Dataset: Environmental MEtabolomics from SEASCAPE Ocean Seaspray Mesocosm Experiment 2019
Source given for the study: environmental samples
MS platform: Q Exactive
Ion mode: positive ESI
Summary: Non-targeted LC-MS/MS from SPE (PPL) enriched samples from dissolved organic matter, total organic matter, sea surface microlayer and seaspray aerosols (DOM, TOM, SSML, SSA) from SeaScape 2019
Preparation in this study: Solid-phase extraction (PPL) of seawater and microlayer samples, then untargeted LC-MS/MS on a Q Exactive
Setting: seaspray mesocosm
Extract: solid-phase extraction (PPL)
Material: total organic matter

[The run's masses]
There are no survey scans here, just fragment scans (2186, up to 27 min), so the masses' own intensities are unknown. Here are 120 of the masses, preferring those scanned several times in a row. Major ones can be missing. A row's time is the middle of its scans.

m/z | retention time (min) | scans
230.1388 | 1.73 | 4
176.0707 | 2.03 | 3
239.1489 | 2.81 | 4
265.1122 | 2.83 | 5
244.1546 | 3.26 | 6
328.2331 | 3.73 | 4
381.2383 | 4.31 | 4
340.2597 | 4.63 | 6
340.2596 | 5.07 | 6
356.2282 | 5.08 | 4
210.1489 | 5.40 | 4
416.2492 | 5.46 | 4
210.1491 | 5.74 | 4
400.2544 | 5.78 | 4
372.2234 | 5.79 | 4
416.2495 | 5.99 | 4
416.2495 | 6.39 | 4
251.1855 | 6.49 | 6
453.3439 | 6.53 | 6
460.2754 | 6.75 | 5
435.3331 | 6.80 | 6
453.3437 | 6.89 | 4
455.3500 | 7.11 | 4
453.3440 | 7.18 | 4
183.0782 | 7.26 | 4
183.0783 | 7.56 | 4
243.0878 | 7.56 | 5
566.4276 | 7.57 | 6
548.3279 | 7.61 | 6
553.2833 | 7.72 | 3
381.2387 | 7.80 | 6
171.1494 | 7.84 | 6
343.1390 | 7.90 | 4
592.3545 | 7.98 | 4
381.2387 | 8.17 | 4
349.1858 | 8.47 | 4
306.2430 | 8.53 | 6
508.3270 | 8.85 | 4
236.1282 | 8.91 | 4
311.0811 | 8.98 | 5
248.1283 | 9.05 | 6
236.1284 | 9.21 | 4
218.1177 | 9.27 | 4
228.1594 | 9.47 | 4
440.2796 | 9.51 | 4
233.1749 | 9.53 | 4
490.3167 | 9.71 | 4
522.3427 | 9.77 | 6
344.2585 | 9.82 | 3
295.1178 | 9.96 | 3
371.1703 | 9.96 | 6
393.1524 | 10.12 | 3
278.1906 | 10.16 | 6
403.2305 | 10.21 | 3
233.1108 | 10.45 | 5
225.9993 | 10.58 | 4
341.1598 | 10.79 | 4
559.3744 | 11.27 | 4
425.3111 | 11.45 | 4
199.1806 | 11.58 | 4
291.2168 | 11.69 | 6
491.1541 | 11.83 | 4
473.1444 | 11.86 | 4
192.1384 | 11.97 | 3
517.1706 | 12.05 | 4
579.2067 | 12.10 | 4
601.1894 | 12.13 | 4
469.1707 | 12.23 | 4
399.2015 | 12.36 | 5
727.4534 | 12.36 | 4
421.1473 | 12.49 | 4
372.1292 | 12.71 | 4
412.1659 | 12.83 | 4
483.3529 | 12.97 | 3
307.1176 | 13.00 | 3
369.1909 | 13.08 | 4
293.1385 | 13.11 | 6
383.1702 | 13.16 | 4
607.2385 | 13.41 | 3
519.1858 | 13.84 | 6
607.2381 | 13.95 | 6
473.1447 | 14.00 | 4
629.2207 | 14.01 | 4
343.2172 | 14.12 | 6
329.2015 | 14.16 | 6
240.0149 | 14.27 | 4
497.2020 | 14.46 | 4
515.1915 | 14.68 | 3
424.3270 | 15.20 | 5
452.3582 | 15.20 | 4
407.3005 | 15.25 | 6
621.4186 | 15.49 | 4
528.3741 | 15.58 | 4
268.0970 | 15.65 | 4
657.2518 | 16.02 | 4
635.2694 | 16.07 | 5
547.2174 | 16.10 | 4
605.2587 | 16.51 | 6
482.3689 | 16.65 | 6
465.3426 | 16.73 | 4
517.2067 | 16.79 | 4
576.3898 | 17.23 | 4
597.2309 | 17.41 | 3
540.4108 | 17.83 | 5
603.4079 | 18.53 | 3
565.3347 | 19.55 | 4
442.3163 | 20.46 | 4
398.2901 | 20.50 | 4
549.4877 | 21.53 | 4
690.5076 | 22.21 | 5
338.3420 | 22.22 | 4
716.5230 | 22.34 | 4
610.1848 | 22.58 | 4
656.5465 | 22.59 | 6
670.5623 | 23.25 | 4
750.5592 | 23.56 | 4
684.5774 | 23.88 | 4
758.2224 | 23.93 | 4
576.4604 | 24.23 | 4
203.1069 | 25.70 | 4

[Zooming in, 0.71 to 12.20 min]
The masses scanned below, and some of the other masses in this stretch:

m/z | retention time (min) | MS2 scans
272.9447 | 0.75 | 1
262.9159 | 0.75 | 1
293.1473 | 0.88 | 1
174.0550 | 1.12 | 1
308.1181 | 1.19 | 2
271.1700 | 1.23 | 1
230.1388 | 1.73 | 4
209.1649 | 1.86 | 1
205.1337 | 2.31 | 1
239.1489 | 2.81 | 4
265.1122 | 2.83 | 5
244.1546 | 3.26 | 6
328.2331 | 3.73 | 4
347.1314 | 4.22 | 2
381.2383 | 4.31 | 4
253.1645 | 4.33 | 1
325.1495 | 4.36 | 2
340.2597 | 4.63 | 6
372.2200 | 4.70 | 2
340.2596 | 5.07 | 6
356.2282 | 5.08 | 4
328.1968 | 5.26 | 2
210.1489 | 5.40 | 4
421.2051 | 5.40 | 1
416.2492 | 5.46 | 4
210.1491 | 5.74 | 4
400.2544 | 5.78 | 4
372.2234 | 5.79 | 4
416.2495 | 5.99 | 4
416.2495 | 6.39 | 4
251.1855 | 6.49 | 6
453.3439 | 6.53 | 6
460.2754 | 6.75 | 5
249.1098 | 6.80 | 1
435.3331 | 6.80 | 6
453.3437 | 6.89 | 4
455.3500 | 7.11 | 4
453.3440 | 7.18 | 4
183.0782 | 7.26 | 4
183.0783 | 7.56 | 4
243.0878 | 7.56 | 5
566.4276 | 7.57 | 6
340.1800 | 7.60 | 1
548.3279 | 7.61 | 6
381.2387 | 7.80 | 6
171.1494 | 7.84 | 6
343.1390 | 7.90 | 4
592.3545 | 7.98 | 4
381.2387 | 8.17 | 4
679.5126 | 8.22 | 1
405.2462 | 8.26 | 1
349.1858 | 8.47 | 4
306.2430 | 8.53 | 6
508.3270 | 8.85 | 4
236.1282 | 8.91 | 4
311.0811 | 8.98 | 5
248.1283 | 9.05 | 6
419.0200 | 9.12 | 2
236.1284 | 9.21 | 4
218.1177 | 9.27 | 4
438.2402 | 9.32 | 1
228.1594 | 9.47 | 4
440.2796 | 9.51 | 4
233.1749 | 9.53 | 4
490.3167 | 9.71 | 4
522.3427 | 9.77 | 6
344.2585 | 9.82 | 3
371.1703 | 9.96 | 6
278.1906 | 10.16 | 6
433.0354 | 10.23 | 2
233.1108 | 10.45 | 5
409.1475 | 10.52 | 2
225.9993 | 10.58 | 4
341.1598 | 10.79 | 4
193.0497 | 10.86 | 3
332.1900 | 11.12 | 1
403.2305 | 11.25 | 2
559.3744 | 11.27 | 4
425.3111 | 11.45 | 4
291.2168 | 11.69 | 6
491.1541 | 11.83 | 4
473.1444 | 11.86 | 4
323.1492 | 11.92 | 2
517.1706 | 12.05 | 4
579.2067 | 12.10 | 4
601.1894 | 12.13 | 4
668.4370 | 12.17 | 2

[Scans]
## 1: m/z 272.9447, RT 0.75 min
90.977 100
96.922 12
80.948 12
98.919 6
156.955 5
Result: Reads as inorganic or metal-containing ion.

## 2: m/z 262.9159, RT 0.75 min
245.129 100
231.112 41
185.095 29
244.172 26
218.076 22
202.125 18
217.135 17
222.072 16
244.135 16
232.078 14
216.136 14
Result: Reads as inorganic or metal-containing ion. A better scan would help confirm this.

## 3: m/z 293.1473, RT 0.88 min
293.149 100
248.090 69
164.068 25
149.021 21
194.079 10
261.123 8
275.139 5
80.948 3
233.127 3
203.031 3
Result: Best ion formula, uncertain: C13H22N2NaO4+.
Peak assignments: 149.021 C6H6NaO3+ | 164.068 C7H11NNaO2+ | 194.079 C8H13NNaO3+ (C5H9NO lost) | 233.127 C11H18N2NaO2+ (C2H4O2 lost) | 248.090 C11H15NNaO4+ (C2H7N lost) | 293.149 C13H22N2NaO4+ (precursor)

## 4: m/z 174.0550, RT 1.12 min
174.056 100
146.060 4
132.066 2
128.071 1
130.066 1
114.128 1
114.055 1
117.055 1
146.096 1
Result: Composition C10H8NO2+; not identified further. A better scan would help confirm this.

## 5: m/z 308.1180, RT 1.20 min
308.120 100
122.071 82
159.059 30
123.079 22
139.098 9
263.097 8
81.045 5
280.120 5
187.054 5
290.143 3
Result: Precursor loses CH3NO to 263.097. Tentative formulas, best first: C13H18N5O2S+, score 0.62. If right, neutral C13H17N5O2S, [M+H]+. Assuming C13H18N5O2S+: assigned ions: 263.097 C12H15N4OS+, 187.054 C7H11N2O2S+, 159.059 C6H11N2OS+, 139.098 C6H11N4+, 122.071 C6H8N3+, 81.045 C4H5N2+. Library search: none.

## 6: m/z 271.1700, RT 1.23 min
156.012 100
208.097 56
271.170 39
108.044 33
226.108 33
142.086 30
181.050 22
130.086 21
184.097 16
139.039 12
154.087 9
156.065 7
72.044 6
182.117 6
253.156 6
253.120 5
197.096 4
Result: Formula: undetermined. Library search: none.

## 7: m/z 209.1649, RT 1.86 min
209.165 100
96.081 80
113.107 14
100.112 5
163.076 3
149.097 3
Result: Composition C12H21N2O+; not identified further. A better scan would help confirm this.
Peak assignments: 96.081 C6H10N+ | 100.112 C6H14N+ | 113.107 C6H13N2+ (C6H8O lost) | 149.097 C10H13O+ (C2H8N2 lost) | 209.165 C12H21N2O+ (precursor)
Ranked candidates for C12H20N2O [M+H]+: 1-(3,4,5,6-tetrahydro-2H-azepin-7-yl)azepan-2-one, O=C1CCCCCN1C1=NCCCCC1, p=0.11 | not listed, p=0.89

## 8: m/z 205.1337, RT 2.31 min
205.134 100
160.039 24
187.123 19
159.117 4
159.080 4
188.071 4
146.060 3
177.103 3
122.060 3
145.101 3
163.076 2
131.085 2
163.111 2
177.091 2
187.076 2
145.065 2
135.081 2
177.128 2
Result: Best ion formula, uncertain: C12H17N2O+.
Peak assignments: 122.060 C7H8NO+ (C5H9N lost) | 131.085 C10H11+ (C2H6N2O lost) | 135.081 C9H11O+ (C3H6N2 lost) | 145.065 C10H9O+ (C2H8N2 lost) | 145.101 C11H13+ (CH4N2O lost) | 146.060 C9H8NO+ (C3H9N lost) | 159.080 C11H11O+ (CH6N2 lost) | 163.111 C11H15O+ (CH2N2 lost) | 177.103 C10H13N2O+ (C2H4 lost) | 187.123 C12H15N2+ (H2O lost) | 205.134 C12H17N2O+ (precursor)

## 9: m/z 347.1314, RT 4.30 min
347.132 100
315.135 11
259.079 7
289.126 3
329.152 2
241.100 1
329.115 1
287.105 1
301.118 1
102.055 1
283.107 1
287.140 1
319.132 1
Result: Best ion formula, uncertain: C13H24NaO9+. This ion alone may not settle the call.

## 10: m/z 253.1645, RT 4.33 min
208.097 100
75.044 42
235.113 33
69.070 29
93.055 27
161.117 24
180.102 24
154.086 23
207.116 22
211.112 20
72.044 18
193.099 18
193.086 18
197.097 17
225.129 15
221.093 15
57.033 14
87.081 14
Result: Likely formula C11H24O6 ([M+H]+, ion C11H25O6+).

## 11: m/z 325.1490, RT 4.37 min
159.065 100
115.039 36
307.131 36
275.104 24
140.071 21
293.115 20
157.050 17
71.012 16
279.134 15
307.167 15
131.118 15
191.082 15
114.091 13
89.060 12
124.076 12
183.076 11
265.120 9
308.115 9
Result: Fragments with one fitting formula: 159.065 C7H11O4+, 140.071 C7H10NO2+, 131.118 C6H15N2O+, 124.076 C7H10NO+, 115.039 C5H7O3+, 114.091 C6H12NO+, 89.060 C4H9O2+, 71.012 C3H3O2+. Formula: undetermined. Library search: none.

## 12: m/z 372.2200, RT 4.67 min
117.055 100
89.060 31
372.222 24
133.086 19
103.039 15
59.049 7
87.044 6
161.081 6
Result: Tentative formulas, best first: C19H34NO4S+, score 0.75. If right, neutral C19H33NO4S, [M+H]+. Assuming C19H34NO4S+: peaks explained: 161.081 C7H13O4+, 117.055 C5H9O3+, 103.039 C4H7O3+, 87.044 C4H7O2+, 59.049 C3H7O+. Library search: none.

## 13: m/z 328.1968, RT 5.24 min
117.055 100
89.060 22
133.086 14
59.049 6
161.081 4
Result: Likely COC(=O)COCCOCCOCCOCCOCCO (C13H26O8, [M+NH4]+). Likely class: Carboxylic acids and derivatives.
Peak assignments: 59.049 C3H7O+ | 89.060 C4H9O2+ from *CCOCCO | 117.055 C5H9O3+ | 133.086 C6H13O3+ from *CCOCCOCCO | 161.081 C7H13O4+
Ranked candidates for C13H26O8 [M+NH4]+: COC(=O)COCCOCCOCCOCCOCCO, p=0.72 | not listed, p=0.28

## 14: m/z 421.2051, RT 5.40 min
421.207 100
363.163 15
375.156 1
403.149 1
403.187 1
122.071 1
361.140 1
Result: Tentatively COC(=O)COCCOCCOCCOCCOCCOCCOCCO (C17H34O10, [M+Na]+). Likely class: Carboxylic acids and derivatives. This ion alone may not settle the call.
Peak assignments: 363.163 C14H28NaO9+ (C3H6O lost) | 421.207 C17H34NaO10+ (precursor)

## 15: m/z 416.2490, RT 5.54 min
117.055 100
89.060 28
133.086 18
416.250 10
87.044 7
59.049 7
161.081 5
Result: Comes out with scan 14, and together they fit one molecule, C17H34O10, as [M+Na]+ there and [M+NH4]+ here. Likely COC(=O)COCCOCCOCCOCCOCCOCCOCCO (C17H34O10, [M+NH4]+). Likely class: Carboxylic acids and derivatives.
Peak assignments: 59.049 C3H7O+ | 87.044 C4H7O2+ | 89.060 C4H9O2+ from *CCOCCO | 117.055 C5H9O3+ | 133.086 C6H13O3+ from *CCOCCOCCO | 161.081 C7H13O4+ | 416.250 C17H38NO10+ (precursor)
Ranked candidates for C17H34O10 [M+NH4]+: COC(=O)COCCOCCOCCOCCOCCOCCOCCO, p=0.70 | O=C(O)CCOCCOCCOCCOCCOCCOCCOCCO, p=0.04 | not listed, p=0.26

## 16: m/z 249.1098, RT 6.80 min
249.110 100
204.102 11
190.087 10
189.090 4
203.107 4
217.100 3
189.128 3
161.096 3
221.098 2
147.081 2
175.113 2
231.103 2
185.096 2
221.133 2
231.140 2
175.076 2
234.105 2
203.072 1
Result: Best ion formula, uncertain: C12H18NaO4+. The call may need more than this one scan.

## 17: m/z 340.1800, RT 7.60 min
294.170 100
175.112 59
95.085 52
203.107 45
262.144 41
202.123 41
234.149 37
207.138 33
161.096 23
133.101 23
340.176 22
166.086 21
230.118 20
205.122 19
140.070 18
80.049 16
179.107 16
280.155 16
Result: Reads as calcium adduct ion (CaC16H30NO4+).

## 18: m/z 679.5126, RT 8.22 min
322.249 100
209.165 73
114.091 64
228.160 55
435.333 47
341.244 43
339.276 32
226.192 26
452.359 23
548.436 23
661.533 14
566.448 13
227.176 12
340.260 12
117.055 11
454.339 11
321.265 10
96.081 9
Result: Best ion formula, uncertain: C36H67N6O6+. A better scan would help confirm this.
Peak assignments: 96.081 C6H10N+ | 114.091 C6H12NO+ | 117.055 C5H9O3+ | 209.165 C12H21N2O+ | 226.192 C12H24N3O+ | 227.176 C12H23N2O2+ | 228.160 C12H22NO3+ | 322.249 C18H32N3O2+ | 339.276 C18H35N4O2+ | 340.260 C18H34N3O3+ | 341.244 C18H33N2O4+ | 435.333 C24H43N4O3+ | 452.359 C24H46N5O3+ | 454.339 C23H44N5O4+

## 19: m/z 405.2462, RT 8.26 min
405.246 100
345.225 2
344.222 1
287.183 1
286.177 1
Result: Likely formula C18H38O8 ([M+Na]+, ion C18H38NaO8+). Likely class: Organooxygen compounds. This ion alone may not settle the call.
Peak assignments: 287.183 C13H28NaO5+ | 345.225 C16H34NaO6+ (C2H4O2 lost) | 405.246 C18H38NaO8+ (precursor)

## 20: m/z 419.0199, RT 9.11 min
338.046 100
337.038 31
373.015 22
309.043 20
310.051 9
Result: Precursor loses CH2O2 to 373.015. Tentative formulas, best first: C19H13Cl2N2O5+, score 0.75. If right, neutral C19H12Cl2N2O5, [M+H]+. Assuming C19H13Cl2N2O5+: fragment formulas: 373.015 C18H11Cl2N2O3+, 337.038 C18H10ClN2O3+, 309.043 C17H10ClN2O2+. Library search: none.

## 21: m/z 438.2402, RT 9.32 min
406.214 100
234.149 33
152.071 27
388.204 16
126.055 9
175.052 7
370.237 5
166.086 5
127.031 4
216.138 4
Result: Precursor loses CH4O to 406.214. Fragments with one fitting formula: 152.071 C8H10NO2+, 126.055 C6H8NO2+. Tentative formulas, best first: C23H37NO5P+, score 0.11. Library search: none.

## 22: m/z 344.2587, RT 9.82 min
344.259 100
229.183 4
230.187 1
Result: Best ion formula, uncertain: C22H34NO2+. A better scan would help confirm this.
Peak assignments: 229.183 C16H23N+• | 344.259 C22H34NO2+ (precursor)

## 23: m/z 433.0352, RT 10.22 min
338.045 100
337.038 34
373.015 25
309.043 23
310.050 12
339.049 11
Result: Likely formula C20H14Cl2N2O5 ([M+H]+, ion C20H15Cl2N2O5+).
Peak assignments: 309.043 C17H10ClN2O2+ | 310.050 C17H11ClN2O2+• | 337.038 C18H10ClN2O3+ (C2H5ClO2 lost) | 338.045 C18H11ClN2O3+• | 373.015 C18H11Cl2N2O3+ (C2H4O2 lost)

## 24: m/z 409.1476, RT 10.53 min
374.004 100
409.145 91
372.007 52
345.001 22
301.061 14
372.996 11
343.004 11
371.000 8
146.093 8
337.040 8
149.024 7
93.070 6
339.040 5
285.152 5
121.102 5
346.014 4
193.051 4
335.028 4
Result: Best ion formula, uncertain: C18H26NaO9+. This ion alone may not settle the call. Some main peaks are unassigned, so the spectrum may be mixed.

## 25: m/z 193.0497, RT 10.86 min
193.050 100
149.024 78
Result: Composition C10H9O4+; not identified further.
Peak assignments: 149.024 C8H5O3+ (C2H4O lost) | 193.050 C10H9O4+ (precursor)

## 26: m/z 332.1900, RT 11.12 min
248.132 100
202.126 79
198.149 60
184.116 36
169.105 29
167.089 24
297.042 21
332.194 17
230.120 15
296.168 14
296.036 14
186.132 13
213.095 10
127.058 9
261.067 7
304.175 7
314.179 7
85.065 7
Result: Likely formula C16H29NO4S ([M+H]+, ion C16H30NO4S+).
Peak assignments: 85.065 C5H9O+ | 127.058 C7H11S+ | 167.089 C10H15S+ | 169.105 C10H17S+ | 184.116 C10H18NS+ | 198.149 C11H20NO2+ | 202.126 C10H20NOS+ | 213.095 C11H17O2S+ | 230.120 C11H20NO2S+ | 248.132 C11H22NO3S+ (C5H8O lost) | 296.168 C16H26NO2S+ (2 H2O lost) | 314.179 C16H28NO3S+ (H2O lost)

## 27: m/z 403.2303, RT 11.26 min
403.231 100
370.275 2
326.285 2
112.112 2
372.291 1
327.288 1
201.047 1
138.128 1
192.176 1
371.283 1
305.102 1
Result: Best ion formula, uncertain: C24H35O3S+. A better scan would help confirm this.

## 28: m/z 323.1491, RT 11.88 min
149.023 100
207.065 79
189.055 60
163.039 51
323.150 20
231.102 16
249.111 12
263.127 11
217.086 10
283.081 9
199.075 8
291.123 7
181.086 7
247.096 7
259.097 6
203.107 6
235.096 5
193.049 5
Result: Composition C17H23O6+; not identified further. Likely class: Benzene and substituted derivatives.
Peak assignments: 149.023 C8H5O3+ | 163.039 C9H7O3+ | 181.086 C10H13O3+ | 189.055 C11H9O3+ | 193.049 C10H9O4+ | 203.107 C13H15O2+ | 207.065 C11H11O4+ | 217.086 C13H13O3+ | 231.102 C14H15O3+ (C3H8O3 lost) | 235.096 C13H15O4+ (C4H8O2 lost) | 247.096 C14H15O4+ (C3H8O2 lost) | 249.111 C14H17O4+ (C3H6O2 lost) | 259.097 C15H15O4+ | 263.127 C15H19O4+ (C2H4O2 lost) | 291.123 C16H19O5+ (CH4O lost) | 323.150 C17H23O6+ (precursor)

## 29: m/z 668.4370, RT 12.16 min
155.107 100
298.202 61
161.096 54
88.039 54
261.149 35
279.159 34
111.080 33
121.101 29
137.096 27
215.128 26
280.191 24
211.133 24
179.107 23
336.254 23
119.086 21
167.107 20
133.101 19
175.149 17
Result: Composition C36H62NO10+; not identified further.
Peak assignments: 88.039 C3H6NO2+ | 111.080 C7H11O+ | 119.086 C9H11+ | 121.101 C9H13+ | 133.101 C10H13+ | 137.096 C9H13O+ | 155.107 C9H15O2+ | 161.096 C11H13O+ | 167.107 C10H15O2+ | 175.149 C13H19+ | 179.107 C11H15O2+ | 211.133 C12H19O3+ | 215.128 C11H19O4+ | 261.149 C16H21O3+ | 279.159 C16H23O4+ | 280.191 C16H26NO3+ | 298.202 C16H28NO4+ | 336.254 C20H34NO3+

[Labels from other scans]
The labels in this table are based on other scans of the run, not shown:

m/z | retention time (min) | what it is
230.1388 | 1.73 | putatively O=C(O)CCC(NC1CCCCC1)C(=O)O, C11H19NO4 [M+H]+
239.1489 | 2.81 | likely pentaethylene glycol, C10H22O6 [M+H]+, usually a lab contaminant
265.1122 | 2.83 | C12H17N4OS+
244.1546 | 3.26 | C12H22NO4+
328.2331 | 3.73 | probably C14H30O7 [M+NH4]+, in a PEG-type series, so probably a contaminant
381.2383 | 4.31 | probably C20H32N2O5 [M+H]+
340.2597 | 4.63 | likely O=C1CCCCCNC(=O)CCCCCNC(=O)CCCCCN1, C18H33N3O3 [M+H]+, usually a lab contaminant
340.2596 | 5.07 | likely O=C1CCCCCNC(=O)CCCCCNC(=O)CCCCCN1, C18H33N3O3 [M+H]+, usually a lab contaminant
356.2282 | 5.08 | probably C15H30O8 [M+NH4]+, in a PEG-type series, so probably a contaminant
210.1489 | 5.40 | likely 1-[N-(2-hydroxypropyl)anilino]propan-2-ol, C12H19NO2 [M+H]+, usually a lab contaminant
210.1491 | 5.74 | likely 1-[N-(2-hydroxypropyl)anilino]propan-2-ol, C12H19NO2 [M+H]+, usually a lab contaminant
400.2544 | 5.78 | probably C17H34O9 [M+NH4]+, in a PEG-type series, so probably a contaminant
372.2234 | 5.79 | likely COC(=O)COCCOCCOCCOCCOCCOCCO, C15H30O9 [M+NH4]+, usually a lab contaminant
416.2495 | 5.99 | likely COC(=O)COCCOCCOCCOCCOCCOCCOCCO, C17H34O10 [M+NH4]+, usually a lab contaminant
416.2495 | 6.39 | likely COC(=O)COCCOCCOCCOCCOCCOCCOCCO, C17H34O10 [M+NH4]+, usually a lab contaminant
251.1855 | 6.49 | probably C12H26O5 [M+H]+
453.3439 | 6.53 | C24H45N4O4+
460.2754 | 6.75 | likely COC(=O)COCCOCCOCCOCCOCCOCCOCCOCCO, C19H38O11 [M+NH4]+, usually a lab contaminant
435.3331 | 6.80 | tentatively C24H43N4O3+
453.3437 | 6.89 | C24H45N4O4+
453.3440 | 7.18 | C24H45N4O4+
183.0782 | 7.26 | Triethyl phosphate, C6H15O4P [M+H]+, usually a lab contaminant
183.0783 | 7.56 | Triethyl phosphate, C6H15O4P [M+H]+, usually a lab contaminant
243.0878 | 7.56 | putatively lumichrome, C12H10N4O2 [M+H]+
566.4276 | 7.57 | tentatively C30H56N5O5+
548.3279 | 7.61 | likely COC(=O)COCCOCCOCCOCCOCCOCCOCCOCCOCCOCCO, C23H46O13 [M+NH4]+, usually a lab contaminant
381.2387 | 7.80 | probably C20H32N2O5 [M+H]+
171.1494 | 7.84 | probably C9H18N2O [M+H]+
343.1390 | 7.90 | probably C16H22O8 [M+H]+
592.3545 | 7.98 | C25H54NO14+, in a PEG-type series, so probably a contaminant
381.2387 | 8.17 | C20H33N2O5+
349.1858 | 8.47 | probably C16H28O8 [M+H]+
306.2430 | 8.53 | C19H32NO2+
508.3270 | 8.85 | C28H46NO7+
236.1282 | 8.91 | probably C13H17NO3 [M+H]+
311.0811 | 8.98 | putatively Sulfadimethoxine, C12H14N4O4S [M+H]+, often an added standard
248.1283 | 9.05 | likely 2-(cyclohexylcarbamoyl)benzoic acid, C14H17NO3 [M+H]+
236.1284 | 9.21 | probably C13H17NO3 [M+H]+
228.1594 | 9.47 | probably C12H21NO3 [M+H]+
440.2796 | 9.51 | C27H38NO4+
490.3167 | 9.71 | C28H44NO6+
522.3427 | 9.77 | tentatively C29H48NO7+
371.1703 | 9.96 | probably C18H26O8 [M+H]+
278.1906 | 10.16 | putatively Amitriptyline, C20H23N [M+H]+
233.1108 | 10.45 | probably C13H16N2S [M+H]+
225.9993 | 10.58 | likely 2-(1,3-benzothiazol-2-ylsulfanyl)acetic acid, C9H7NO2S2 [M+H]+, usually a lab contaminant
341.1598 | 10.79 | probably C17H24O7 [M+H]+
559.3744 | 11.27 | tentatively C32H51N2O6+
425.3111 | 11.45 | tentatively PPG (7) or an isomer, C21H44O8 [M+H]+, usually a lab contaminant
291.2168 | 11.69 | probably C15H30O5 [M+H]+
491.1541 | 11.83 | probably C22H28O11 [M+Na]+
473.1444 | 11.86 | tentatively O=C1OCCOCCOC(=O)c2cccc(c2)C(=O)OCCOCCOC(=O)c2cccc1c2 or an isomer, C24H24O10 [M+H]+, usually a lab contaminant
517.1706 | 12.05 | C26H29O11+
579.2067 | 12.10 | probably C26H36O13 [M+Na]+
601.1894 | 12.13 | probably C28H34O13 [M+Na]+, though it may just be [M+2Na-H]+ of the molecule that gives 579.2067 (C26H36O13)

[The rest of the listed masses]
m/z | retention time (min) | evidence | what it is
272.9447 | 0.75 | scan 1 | probably an inorganic or metal-containing ion
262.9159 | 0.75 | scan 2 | probably an inorganic or metal-containing ion
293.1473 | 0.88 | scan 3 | tentatively C13H22N2NaO4+
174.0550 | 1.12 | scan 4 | probably C10H8NO2+
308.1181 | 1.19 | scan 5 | unknown
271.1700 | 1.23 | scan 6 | unknown
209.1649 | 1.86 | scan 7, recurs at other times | probably C12H21N2O+ (perhaps background, or a peak's tail)
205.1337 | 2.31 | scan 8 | tentatively C12H17N2O+
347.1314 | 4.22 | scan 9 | tentatively C13H24NaO9+
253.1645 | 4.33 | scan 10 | probably C11H24O6 [M+H]+
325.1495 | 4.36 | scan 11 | unknown
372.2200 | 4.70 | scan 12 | unknown
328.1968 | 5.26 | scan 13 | likely COC(=O)COCCOCCOCCOCCOCCO, C13H26O8 [M+NH4]+, usually a lab contaminant
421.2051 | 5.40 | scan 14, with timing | probably [M+Na]+ of the molecule that gives 416.2492 (likely COC(=O)COCCOCCOCCOCCOCCOCCOCCO), usually a lab contaminant
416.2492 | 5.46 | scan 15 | likely COC(=O)COCCOCCOCCOCCOCCOCCOCCO, C17H34O10 [M+NH4]+, usually a lab contaminant
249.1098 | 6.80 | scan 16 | tentatively C12H18NaO4+
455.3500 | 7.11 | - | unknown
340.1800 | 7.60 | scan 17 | probably a calcium adduct ion
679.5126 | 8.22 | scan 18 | tentatively C36H67N6O6+
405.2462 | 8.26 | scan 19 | probably C18H38O8 [M+Na]+
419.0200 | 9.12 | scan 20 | unknown
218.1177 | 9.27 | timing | probably [M+H-H2O]+ of the molecule that gives 236.1284 (C13H17NO3)
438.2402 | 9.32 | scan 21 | unknown
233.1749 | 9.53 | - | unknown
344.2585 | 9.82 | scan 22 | tentatively C22H34NO2+
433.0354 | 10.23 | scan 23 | probably C20H14Cl2N2O5 [M+H]+
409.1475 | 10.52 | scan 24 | tentatively C18H26NaO9+ (the spectrum may be mixed)
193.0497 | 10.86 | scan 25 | C10H9O4+
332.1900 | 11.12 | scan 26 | probably C16H29NO4S [M+H]+
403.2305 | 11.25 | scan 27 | tentatively C24H35O3S+
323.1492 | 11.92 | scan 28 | C17H23O6+
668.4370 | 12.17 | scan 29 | C36H62NO10+

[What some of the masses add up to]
- At 5.46 min, 2 masses probably come from one molecule, likely COC(=O)COCCOCCOCCOCCOCCOCCOCCO (C17H34O10), usually a lab contaminant: 416.2492 [M+NH4]+ and 421.2051 [M+Na]+.
- At 9.21 min, 2 masses probably come from one molecule, C13H17NO3: 236.1284 [M+H]+ and 218.1177 [M+H-H2O]+.